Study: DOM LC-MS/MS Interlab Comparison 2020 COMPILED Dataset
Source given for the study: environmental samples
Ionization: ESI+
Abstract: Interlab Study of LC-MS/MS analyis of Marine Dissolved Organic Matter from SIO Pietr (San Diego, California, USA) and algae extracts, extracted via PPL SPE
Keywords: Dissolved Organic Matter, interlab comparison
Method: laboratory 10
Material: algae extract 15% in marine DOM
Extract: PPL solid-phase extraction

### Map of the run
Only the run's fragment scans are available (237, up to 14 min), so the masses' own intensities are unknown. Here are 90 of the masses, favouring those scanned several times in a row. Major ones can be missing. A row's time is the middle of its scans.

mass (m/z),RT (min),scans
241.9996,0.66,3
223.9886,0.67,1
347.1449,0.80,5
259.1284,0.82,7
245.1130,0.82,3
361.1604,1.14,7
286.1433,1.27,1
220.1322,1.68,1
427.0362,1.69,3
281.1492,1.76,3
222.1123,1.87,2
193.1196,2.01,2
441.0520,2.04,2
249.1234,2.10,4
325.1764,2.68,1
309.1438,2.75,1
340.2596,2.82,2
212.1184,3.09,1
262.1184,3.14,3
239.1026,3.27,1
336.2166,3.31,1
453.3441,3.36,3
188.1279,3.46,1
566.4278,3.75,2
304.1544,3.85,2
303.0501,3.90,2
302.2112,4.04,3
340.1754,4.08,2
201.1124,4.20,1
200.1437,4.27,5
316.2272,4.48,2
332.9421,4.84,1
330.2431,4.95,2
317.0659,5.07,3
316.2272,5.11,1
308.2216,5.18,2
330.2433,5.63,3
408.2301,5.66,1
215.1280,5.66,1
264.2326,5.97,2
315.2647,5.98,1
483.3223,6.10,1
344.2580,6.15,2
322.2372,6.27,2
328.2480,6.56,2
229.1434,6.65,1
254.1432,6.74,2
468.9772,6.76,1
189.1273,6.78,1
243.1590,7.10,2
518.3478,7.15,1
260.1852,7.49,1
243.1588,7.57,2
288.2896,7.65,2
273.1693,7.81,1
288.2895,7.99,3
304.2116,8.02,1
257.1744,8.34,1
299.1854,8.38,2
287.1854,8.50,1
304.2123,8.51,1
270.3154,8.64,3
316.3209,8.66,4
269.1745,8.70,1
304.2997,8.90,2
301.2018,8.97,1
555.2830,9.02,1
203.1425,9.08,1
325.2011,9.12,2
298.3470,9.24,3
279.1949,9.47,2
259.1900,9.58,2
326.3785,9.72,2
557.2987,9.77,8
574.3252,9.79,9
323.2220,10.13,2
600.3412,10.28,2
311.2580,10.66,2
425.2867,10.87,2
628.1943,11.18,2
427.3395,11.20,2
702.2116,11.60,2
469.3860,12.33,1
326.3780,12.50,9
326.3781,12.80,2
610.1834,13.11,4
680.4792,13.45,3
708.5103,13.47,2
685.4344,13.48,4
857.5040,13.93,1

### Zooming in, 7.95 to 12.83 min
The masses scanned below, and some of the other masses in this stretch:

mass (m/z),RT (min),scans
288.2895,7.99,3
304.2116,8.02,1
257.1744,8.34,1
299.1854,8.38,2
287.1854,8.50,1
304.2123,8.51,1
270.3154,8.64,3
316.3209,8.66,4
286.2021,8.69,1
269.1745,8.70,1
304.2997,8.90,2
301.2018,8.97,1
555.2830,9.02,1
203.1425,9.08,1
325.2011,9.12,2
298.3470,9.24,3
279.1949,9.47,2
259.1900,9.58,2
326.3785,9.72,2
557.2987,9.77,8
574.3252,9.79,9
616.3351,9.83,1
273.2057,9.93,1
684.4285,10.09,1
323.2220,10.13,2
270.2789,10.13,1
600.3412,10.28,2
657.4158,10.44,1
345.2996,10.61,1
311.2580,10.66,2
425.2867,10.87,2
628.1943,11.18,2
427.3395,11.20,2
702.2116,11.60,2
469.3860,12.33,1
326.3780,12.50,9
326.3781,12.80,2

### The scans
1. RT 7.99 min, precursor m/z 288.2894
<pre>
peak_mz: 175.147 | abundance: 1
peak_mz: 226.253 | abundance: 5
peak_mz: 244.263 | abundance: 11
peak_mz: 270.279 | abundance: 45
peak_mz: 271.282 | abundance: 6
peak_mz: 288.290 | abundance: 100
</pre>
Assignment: Composition C17H38NO2+; not identified further.
Peak assignments: 226.253 C15H32N+ loss of C2H6O2; 244.263 C15H34NO+ loss of C2H4O; 270.279 C17H36NO+ loss of H2O; 288.290 C17H38NO2+ (precursor)
Chance of each structure for C17H37NO2 [M+H]+: 1-[1-hydroxyethyl(tridecyl)amino]ethanol, CCCCCCCCCCCCCN(C(C)O)C(C)O, p=34%; not listed, p=66%

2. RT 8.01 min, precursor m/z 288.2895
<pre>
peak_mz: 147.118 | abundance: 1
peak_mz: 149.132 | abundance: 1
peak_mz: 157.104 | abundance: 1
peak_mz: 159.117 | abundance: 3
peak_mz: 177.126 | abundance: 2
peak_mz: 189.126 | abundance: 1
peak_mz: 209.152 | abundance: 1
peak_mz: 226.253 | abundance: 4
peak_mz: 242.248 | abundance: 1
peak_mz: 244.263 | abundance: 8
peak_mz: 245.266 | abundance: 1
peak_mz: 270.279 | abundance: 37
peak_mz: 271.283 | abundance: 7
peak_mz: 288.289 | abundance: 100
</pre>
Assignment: Composition C17H38NO2+; not identified further.
Peak assignments: 226.253 C15H32N+ loss of C2H6O2; 244.263 C15H34NO+ loss of C2H4O; 270.279 C17H36NO+ loss of H2O; 288.289 C17H38NO2+ (precursor)
Chance of each structure for C17H37NO2 [M+H]+: 1-[1-hydroxyethyl(tridecyl)amino]ethanol, CCCCCCCCCCCCCN(C(C)O)C(C)O, p=34%; not listed, p=66%

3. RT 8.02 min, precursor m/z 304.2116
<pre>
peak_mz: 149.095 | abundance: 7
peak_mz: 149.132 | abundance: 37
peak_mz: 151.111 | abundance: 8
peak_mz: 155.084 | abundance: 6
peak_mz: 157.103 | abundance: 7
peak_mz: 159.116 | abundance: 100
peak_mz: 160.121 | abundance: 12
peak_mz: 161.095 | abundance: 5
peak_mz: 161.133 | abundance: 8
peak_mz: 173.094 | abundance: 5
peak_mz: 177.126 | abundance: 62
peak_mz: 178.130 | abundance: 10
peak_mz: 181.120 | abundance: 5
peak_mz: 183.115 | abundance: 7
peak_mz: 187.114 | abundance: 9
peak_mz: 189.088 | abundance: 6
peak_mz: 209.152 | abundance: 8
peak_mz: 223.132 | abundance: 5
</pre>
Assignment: Low-mass fragments fit 161.133 C12H17+. Formula: undetermined. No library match.

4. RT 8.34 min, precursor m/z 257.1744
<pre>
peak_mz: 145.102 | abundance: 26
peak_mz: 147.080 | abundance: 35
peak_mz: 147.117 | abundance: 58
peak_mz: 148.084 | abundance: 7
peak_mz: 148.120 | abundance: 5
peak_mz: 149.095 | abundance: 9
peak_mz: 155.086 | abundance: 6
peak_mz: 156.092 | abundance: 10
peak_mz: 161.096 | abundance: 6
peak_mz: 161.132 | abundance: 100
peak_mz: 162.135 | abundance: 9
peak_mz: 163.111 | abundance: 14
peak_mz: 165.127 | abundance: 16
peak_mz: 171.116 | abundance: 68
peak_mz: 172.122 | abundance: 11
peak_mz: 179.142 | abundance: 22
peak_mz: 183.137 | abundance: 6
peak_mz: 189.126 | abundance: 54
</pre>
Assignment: Ion C14H25O4+, likely [M+H]+ of C14H24O4; structure open.
Peak assignments: 145.102 C11H13+; 147.117 C11H15+; 155.086 C12H11+; 161.096 C11H13O+; 161.132 C12H17+; 165.127 C11H17O+ loss of C3H8O3; 171.116 C13H15+; 183.137 C11H19O2+ loss of C3H6O2

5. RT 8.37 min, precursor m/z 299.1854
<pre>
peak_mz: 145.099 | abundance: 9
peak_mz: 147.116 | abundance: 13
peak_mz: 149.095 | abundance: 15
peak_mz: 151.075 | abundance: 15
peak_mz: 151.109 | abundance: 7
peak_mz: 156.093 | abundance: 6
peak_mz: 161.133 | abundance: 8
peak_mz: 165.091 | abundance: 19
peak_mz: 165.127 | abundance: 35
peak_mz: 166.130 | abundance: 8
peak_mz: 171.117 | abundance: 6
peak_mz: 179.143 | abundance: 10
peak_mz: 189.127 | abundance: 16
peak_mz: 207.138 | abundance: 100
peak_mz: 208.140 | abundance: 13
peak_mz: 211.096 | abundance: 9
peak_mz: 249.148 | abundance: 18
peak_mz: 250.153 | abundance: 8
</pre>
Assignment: Ion C16H27O5+, likely [M+H]+ of C16H26O5; structure open.
Peak assignments: 147.116 C11H15+; 149.095 C10H13O+; 151.075 C9H11O2+; 161.133 C12H17+; 165.091 C10H13O2+; 165.127 C11H17O+; 171.117 C13H15+; 179.143 C12H19O+; 189.127 C13H17O+; 207.138 C13H19O2+ loss of C3H8O3; 211.096 C11H15O4+ loss of C5H12O; 249.148 C15H21O3+

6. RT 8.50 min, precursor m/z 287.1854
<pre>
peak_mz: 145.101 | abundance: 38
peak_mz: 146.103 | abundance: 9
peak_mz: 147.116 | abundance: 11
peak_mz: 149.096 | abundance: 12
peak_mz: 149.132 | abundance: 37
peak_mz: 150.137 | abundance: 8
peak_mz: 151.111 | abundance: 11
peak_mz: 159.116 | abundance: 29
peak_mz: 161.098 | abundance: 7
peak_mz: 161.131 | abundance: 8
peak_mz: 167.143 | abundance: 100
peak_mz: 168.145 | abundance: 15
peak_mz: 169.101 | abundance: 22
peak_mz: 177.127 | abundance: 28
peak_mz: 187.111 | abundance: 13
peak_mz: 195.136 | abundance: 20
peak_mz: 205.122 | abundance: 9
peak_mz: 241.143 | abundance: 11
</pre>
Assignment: Ion C15H27O5+, likely [M+H]+ of C15H26O5; structure open.
Peak assignments: 145.101 C11H13+; 147.116 C11H15+; 149.096 C10H13O+; 149.132 C11H17+; 151.111 C10H15O+; 159.116 C12H15+; 167.143 C11H19O+; 169.101 C13H13+; 177.127 C12H17O+; 187.111 C13H15O+; 205.122 C13H17O2+; 241.143 C13H21O4+ loss of C2H6O

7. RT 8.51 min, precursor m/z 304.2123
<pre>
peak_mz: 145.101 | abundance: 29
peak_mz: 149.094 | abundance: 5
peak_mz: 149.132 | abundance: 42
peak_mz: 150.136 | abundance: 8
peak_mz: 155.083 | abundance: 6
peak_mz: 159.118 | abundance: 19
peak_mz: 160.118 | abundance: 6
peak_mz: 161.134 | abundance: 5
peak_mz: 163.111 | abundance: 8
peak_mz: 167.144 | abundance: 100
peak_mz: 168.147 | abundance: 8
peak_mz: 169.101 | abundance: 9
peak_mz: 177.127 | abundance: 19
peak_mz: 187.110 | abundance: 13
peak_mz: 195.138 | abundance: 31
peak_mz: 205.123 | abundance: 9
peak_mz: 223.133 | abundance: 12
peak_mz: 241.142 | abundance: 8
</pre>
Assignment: Appears at about the same time as scan 6, and the two masses fit one molecule, C15H26O5, as [M+H]+ there and [M+NH4]+ here. The ion is then C15H30NO5+.
Peak assignments: 145.101 C11H13+; 149.132 C11H17+; 159.118 C12H15+; 163.111 C11H15O+; 167.144 C11H19O+; 177.127 C12H17O+; 195.138 C12H19O2+; 223.133 C13H19O3+

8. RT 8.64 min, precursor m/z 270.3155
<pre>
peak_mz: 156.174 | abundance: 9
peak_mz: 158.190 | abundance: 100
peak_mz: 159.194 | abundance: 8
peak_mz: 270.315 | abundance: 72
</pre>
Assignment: [M]+ of C18H40N, probably Dimethyldioctylammonium, CCCCCCCC[N+](C)(C)CCCCCCCC.
Peak assignments: 156.174 C10H22N+; 158.190 C10H24N+; 270.315 C18H40N+ (precursor)
Chance of each structure for C18H40N [M]+: Dimethyldioctylammonium, CCCCCCCC[N+](C)(C)CCCCCCCC, p=83%; not listed, p=17%

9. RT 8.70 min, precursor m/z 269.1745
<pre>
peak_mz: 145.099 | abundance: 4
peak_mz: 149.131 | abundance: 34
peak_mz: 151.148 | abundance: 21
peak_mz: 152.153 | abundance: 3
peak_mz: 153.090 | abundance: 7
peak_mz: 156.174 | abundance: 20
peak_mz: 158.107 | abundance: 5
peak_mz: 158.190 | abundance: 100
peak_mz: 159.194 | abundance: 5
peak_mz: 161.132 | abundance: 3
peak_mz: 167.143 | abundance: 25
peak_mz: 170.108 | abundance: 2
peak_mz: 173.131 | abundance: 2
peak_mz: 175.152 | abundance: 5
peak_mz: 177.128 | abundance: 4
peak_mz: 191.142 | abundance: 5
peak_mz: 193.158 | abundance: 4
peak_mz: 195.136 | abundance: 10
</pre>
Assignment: Composition C15H25O4+; not identified further. This ion alone may not settle the call. Much of the strong signal is not assigned to this ion.

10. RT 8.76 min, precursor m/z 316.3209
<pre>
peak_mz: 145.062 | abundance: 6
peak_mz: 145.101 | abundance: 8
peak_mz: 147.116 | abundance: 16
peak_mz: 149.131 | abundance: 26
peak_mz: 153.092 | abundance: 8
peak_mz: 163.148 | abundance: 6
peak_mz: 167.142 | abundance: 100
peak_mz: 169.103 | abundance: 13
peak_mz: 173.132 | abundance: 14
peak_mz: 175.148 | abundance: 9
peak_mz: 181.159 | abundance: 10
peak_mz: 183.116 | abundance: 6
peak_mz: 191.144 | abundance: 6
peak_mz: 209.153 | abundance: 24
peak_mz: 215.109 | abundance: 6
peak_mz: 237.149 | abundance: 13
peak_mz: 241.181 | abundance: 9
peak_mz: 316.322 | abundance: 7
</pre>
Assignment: Ion C19H42NO2+, likely [M+NH4]+ of C19H38O2; structure open.

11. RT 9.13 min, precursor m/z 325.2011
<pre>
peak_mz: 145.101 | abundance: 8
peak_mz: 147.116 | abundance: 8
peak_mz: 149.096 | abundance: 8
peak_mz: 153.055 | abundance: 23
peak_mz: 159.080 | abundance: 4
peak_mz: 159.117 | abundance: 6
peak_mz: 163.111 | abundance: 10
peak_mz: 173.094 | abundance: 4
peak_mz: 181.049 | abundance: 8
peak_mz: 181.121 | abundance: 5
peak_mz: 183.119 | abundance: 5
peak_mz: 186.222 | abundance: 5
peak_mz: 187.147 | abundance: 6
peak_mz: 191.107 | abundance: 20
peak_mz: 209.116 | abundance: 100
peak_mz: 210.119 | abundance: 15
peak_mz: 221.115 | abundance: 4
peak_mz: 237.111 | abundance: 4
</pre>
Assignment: Ion C18H29O5+, likely [M+H]+ of C18H28O5; structure open.
Peak assignments: 145.101 C11H13+; 149.096 C10H13O+; 153.055 C8H9O3+; 159.080 C11H11O+; 159.117 C12H15+; 163.111 C11H15O+; 181.049 C9H9O4+; 191.107 C12H15O2+; 209.116 C12H17O3+

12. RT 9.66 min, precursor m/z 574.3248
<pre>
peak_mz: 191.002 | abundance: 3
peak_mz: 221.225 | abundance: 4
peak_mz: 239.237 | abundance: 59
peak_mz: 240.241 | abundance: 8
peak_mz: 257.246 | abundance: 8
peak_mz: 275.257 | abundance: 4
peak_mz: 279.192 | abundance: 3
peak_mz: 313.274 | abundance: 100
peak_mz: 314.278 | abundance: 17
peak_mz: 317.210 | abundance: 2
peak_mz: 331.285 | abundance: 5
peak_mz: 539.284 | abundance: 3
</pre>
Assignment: Composition C25H52NO11S+; not identified further. This ion alone may not settle the call.
Peak assignments: 239.237 C16H31O+; 275.257 C16H35O3+; 313.274 C19H37O3+; 331.285 C19H39O4+

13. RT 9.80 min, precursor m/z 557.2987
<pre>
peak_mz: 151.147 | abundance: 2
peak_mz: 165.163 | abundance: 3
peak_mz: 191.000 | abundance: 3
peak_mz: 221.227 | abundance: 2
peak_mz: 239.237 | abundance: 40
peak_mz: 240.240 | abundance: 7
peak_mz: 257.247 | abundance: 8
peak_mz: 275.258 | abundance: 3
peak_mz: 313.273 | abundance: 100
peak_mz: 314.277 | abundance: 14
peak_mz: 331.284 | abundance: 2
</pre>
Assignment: A weak lead: SQMG 16:0, C25H48O11S, [M+H]+.
Peak assignments: 239.237 C16H31O+; 257.247 C16H33O2+; 313.273 C19H37O3+

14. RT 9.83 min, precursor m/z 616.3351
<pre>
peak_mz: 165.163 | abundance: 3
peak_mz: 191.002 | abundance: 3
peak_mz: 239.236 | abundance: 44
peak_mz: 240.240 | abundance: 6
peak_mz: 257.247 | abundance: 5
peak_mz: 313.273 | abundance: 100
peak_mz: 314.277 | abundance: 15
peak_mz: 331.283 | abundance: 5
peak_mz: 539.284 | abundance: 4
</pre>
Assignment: Tentative composition C27H54NO12S+.
Peak assignments: 239.236 C16H31O+; 257.247 C16H33O2+; 313.273 C19H37O3+

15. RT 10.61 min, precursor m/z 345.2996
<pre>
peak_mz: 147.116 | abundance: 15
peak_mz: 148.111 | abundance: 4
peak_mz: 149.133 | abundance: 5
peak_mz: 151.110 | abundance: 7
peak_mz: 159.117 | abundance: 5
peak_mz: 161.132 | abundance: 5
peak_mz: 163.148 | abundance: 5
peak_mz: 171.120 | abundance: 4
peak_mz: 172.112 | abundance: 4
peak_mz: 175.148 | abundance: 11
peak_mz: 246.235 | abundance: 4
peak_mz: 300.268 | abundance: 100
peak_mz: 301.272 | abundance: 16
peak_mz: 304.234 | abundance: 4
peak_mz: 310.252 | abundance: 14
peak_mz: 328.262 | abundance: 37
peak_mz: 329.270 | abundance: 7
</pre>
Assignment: Formula: undetermined. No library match.

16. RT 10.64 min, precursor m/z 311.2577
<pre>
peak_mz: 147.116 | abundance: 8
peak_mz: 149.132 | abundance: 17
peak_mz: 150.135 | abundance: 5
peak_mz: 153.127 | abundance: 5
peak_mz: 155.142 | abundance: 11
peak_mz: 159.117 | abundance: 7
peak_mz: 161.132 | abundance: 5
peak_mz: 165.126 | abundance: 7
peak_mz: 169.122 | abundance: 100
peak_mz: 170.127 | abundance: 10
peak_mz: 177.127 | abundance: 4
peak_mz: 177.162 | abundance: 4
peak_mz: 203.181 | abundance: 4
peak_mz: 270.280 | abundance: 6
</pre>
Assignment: Composition C19H35O3+; not identified further.
Peak assignments: 147.116 C11H15+; 149.132 C11H17+; 153.127 C10H17O+; 155.142 C10H19O+; 159.117 C12H15+; 161.132 C12H17+; 169.122 C10H17O2+

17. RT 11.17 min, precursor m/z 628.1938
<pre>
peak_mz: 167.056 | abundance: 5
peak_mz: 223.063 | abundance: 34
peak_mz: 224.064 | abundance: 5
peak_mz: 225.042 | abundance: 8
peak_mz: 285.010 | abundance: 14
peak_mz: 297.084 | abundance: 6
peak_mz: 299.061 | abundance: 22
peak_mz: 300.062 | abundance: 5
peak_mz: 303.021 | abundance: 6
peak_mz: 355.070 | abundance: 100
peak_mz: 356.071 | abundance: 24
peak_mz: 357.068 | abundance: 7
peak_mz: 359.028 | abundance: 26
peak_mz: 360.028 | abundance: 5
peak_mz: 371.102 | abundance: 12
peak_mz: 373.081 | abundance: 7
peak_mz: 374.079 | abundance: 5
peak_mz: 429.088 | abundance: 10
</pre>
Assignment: Reads as siloxane background ion.

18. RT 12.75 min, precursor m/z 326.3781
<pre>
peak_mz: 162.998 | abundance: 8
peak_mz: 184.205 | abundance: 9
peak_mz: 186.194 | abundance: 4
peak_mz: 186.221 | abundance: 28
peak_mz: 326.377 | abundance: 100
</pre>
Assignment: Composition C22H48N+; not identified further. Likely class: Organonitrogen compounds.
Peak assignments: 186.221 C12H28N+; 326.377 C22H48N+ (precursor)

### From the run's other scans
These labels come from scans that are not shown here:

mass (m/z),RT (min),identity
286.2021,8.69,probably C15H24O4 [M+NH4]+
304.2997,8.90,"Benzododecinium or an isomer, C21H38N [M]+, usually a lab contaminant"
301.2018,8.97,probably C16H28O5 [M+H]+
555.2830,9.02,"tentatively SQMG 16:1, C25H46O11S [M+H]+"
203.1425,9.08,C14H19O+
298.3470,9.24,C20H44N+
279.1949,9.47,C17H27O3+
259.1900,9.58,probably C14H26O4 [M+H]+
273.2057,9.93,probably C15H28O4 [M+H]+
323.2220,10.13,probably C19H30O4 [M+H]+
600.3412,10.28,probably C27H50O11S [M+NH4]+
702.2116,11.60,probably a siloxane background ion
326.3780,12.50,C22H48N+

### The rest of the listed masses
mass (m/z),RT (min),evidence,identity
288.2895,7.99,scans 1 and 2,C17H38NO2+
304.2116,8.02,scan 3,unassigned
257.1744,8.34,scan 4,probably C14H24O4 [M+H]+
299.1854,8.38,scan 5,probably C16H26O5 [M+H]+
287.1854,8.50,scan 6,probably C15H26O5 [M+H]+
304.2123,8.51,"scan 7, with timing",probably [M+NH4]+ of the molecule that gives 287.1854 (C15H26O5)
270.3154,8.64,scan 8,"likely Dimethyldioctylammonium, C18H40N [M]+, usually a lab contaminant"
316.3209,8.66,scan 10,probably C19H38O2 [M+NH4]+
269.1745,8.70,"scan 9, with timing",probably [M+H]+ of the molecule that gives 286.2021 (C15H24O4)
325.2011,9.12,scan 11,probably C18H28O5 [M+H]+
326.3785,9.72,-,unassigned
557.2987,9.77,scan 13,"tentatively SQMG 16:0, C25H48O11S [M+H]+"
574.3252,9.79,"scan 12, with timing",probably [M+NH4]+ of the molecule that gives 557.2987 (tentatively SQMG 16:0)
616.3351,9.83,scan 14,tentatively C27H54NO12S+
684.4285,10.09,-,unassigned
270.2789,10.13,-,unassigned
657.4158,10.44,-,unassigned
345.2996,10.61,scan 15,unassigned
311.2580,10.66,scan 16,C19H35O3+
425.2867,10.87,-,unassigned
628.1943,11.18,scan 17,probably a siloxane background ion
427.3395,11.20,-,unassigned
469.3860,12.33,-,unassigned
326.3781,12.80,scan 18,C22H48N+

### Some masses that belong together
- At 8.50 min, 2 masses probably come from one molecule, C15H26O5: 287.1854 [M+H]+ and 304.2123 [M+NH4]+.
- At 8.69 min, 2 masses probably come from one molecule, C15H24O4: 286.2021 [M+NH4]+ and 269.1745 [M+H]+.
- At 9.77 min, 2 masses probably come from one molecule, tentatively SQMG 16:0 (C25H48O11S): 557.2987 [M+H]+ and 574.3252 [M+NH4]+.